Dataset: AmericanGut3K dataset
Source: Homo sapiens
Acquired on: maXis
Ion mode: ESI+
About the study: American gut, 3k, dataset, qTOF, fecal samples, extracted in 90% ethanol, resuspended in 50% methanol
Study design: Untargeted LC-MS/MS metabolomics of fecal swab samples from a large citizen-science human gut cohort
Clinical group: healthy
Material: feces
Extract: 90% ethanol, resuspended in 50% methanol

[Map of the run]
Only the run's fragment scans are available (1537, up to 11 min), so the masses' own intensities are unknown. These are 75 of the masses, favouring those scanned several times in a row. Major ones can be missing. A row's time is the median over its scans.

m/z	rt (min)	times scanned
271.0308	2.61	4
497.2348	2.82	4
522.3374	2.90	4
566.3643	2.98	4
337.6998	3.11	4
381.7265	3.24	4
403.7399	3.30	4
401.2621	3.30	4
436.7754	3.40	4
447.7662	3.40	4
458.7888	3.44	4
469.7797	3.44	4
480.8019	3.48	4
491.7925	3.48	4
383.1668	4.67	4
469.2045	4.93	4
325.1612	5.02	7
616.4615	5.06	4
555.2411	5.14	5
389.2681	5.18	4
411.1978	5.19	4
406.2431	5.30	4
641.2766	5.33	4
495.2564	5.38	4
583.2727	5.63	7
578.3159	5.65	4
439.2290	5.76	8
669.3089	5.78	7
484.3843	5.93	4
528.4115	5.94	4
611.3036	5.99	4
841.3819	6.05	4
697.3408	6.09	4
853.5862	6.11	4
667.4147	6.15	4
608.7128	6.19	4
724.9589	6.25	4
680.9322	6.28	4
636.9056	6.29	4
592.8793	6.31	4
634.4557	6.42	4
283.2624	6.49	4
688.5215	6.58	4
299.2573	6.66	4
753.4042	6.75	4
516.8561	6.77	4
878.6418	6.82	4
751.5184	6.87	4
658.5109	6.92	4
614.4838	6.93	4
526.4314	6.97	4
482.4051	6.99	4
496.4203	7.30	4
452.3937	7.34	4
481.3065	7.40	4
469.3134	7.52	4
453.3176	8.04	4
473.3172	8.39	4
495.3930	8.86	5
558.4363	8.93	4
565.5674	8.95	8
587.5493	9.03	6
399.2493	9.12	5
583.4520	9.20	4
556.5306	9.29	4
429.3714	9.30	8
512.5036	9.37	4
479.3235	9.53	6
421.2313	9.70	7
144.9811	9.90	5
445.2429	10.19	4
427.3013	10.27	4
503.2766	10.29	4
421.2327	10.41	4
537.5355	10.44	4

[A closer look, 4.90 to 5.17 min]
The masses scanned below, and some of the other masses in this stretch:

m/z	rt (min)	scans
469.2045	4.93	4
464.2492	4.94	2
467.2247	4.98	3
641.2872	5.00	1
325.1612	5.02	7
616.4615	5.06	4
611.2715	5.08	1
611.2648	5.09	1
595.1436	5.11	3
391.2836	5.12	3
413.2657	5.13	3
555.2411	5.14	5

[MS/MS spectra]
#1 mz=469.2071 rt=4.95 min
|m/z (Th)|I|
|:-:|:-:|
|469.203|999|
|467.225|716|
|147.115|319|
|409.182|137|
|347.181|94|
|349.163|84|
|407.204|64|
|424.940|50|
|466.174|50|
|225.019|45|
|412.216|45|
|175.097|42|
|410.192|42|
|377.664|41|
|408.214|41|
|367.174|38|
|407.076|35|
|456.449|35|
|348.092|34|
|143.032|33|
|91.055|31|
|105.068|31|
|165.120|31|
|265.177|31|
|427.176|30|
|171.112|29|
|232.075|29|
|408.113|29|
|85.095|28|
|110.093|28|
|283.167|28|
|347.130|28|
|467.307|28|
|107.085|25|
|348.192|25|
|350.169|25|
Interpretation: Ion formula probably C21H34NaO10+. A better scan would help confirm this.

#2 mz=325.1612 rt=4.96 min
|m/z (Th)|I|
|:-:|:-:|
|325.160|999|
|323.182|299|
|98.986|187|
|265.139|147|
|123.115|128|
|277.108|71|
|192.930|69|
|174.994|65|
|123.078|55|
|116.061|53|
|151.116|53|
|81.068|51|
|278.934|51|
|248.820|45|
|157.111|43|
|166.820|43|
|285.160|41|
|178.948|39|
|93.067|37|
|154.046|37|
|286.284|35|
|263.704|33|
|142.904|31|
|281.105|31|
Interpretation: Ion formula probably C15H26NaO6+. A better scan would help confirm this.

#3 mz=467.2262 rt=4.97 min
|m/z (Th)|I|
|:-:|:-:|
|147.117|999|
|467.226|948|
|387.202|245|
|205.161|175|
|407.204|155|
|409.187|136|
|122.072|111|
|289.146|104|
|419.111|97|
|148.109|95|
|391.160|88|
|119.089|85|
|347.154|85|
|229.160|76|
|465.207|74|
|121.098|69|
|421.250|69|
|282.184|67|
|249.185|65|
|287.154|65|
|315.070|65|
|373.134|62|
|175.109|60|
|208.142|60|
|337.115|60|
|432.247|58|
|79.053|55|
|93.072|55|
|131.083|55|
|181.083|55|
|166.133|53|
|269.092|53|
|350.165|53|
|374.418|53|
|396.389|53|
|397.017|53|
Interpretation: Ion formula probably C22H36NaO9+. A better scan would help confirm this. Confidence 0.68.
Peak formulas, by exact mass:
  m/z 467.226 C22H36NaO9+ (precursor)
  m/z 407.204 C20H32NaO7+
  m/z 387.202 C19H31O8+
  m/z 249.185 C16H25O2+
  m/z 229.160 C16H21O+
  m/z 181.083 C8H14NaO3+
  m/z 175.109 C10H16NaO+
  m/z 147.117 C11H15+
  m/z 122.072 C8H10O+•

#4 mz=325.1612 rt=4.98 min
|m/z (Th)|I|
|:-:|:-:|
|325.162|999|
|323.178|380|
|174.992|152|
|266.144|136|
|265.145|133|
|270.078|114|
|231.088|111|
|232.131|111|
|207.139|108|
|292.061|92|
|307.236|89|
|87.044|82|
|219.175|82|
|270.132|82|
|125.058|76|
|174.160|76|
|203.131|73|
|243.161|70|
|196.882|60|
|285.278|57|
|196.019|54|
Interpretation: Ion formula probably C15H26NaO6+. A better scan would help confirm this.

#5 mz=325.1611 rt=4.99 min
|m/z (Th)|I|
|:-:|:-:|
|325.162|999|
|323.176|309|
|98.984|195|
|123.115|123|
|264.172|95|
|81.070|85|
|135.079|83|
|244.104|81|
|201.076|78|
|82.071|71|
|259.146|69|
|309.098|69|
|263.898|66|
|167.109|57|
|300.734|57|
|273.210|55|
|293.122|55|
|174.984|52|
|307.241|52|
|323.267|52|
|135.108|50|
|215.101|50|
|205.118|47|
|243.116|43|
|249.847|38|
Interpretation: Ion formula probably C15H26NaO6+. A better scan would help confirm this.

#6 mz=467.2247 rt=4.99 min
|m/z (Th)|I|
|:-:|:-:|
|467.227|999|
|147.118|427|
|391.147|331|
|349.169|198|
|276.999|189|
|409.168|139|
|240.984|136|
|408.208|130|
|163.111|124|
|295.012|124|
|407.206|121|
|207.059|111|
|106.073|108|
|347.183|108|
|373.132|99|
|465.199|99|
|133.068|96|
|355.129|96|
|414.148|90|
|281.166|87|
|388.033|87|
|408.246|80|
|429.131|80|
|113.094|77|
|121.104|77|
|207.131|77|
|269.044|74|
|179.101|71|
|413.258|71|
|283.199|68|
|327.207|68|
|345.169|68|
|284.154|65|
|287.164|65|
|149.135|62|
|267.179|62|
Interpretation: Ion formula probably C22H36NaO9+. A better scan would help confirm this.

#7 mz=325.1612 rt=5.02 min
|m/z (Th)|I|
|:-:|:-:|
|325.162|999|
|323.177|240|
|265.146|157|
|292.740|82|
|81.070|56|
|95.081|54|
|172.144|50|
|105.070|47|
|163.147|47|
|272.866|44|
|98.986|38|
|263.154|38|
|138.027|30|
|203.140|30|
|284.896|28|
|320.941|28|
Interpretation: Ion formula probably C15H26NaO6+. A better scan would help confirm this.

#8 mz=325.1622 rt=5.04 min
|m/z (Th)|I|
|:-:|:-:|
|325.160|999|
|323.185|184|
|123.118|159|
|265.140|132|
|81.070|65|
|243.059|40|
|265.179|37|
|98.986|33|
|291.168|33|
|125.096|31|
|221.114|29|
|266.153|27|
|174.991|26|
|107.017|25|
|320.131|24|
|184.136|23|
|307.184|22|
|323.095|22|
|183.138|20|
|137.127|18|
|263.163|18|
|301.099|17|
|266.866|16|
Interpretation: Ion formula probably C15H26NaO6+.

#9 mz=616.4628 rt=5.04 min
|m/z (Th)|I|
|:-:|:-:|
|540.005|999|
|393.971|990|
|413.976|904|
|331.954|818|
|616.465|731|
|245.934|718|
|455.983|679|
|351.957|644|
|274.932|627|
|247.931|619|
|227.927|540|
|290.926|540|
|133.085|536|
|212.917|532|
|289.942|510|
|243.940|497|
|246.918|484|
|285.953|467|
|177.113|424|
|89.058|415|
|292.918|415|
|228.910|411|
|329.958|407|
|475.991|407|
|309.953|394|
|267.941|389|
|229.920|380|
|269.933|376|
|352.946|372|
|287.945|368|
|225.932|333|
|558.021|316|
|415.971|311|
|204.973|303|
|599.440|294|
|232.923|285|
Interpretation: Ion formula probably C30H66NO11+. A better scan would help confirm this. Some main peaks are unassigned, so the spectrum may be mixed.

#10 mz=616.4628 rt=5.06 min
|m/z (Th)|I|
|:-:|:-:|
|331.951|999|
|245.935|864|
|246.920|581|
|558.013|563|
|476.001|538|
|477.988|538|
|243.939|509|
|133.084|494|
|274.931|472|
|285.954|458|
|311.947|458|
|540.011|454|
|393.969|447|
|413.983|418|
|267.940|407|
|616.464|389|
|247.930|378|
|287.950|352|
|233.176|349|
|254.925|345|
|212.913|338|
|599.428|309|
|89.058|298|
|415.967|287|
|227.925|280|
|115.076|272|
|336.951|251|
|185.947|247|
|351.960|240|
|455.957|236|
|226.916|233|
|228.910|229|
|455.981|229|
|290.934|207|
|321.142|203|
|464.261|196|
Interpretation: Ion formula probably C30H66NO11+. A better scan would help confirm this. Some main peaks are unassigned, so the spectrum may be mixed.

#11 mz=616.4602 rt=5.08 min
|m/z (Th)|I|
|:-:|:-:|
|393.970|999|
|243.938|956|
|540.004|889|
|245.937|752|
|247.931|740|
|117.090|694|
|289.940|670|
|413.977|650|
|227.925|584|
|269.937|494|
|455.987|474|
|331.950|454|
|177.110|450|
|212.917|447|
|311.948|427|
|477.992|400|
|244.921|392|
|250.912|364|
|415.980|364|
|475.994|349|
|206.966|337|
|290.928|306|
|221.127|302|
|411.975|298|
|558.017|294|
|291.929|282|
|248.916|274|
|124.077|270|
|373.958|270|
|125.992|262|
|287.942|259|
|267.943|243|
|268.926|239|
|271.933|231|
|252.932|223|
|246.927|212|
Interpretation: Ion formula probably C30H66NO11+. A better scan would help confirm this. Some main peaks are unassigned, so the spectrum may be mixed.

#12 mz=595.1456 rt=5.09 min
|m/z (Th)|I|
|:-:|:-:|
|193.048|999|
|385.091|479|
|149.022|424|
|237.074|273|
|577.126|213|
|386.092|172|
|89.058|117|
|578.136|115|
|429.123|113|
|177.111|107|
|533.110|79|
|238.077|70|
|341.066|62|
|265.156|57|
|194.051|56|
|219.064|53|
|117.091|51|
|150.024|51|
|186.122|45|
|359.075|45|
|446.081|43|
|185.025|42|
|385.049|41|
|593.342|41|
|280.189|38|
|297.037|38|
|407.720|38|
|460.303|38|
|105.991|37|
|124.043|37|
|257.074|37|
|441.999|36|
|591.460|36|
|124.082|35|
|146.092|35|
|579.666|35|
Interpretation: Composition C30H27O13+; not identified further. A better scan would help confirm this.

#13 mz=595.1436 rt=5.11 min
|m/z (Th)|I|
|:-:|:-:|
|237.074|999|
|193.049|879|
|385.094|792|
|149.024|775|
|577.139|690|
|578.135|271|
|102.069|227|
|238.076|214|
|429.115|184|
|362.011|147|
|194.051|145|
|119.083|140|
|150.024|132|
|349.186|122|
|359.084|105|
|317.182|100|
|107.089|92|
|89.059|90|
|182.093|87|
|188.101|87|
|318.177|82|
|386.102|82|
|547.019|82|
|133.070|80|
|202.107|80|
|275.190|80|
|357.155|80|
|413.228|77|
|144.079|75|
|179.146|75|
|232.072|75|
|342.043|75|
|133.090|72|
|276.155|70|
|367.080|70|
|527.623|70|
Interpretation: Likely formula C30H26O13 ([M+H]+, ion C30H27O13+). A better scan would help confirm this. Confidence 0.72.
Peak formulas, by exact mass:
  m/z 429.115 C22H21O9+
  m/z 367.080 C20H15O7+
  m/z 362.011 C12H10O13+•
  m/z 237.074 C12H13O5+
  m/z 193.049 C10H9O4+
  m/z 149.024 C8H5O3+
  m/z 89.059 C4H9O2+
Possible structures for C30H26O13 [M+H]+ (probability):
  0.39 O=C(O)c1ccc(C(=O)OCCOC(=O)c2ccc(C(=O)OCCOC(=O)c3ccc(C(=O)OCCO)cc3)cc2)cc1
  0.03 O=C(O)c1ccc(C(=O)OCCOCCOCCOC(=O)c2ccc(C(=O)OC(=O)c3cccc(C(=O)O)c3)cc2)cc1
  0.58 something else

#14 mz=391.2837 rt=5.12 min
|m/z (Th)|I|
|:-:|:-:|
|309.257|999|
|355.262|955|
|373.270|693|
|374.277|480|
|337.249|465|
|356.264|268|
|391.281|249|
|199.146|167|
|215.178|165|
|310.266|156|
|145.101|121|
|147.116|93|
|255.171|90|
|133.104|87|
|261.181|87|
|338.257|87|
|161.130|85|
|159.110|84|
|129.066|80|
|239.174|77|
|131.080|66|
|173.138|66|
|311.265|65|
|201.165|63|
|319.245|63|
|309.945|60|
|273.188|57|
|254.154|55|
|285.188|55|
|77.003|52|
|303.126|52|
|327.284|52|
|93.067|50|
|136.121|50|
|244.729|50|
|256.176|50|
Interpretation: Composition C24H39O4+; not identified further. A better scan would help confirm this. Confidence 0.98.
Peak formulas, by exact mass:
  m/z 391.281 C24H39O4+ (precursor)
  m/z 355.262 C24H35O2+
  m/z 310.266 C23H34+•
  m/z 309.257 C23H33+
  m/z 215.178 C16H23+
  m/z 199.146 C15H19+
  m/z 147.116 C11H15+
  m/z 145.101 C11H13+

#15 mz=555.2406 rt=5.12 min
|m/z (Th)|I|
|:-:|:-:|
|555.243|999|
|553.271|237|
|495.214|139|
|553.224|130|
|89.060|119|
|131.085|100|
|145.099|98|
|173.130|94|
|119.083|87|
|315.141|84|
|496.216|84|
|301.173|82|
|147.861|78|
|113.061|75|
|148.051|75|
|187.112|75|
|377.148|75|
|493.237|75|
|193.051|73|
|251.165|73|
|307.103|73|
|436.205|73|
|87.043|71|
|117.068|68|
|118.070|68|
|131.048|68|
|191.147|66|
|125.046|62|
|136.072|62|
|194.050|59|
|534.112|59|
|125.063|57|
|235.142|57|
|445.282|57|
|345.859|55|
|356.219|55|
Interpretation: Ion formula probably C25H40NaO12+. A better scan would help confirm this.

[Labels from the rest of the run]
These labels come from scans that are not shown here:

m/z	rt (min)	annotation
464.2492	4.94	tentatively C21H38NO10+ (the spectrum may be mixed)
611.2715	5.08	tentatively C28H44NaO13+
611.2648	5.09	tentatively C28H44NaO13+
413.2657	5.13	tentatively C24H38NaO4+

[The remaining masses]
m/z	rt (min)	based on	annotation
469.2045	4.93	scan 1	tentatively C21H34NaO10+
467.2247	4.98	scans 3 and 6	tentatively C22H36NaO9+
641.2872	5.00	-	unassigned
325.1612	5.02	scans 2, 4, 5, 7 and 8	tentatively C15H26NaO6+
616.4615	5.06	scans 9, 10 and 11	tentatively C30H66NO11+ (the spectrum may be mixed)
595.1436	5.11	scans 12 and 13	probably C30H26O13 [M+H]+
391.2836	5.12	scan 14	probably C24H39O4+
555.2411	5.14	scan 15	tentatively C25H40NaO12+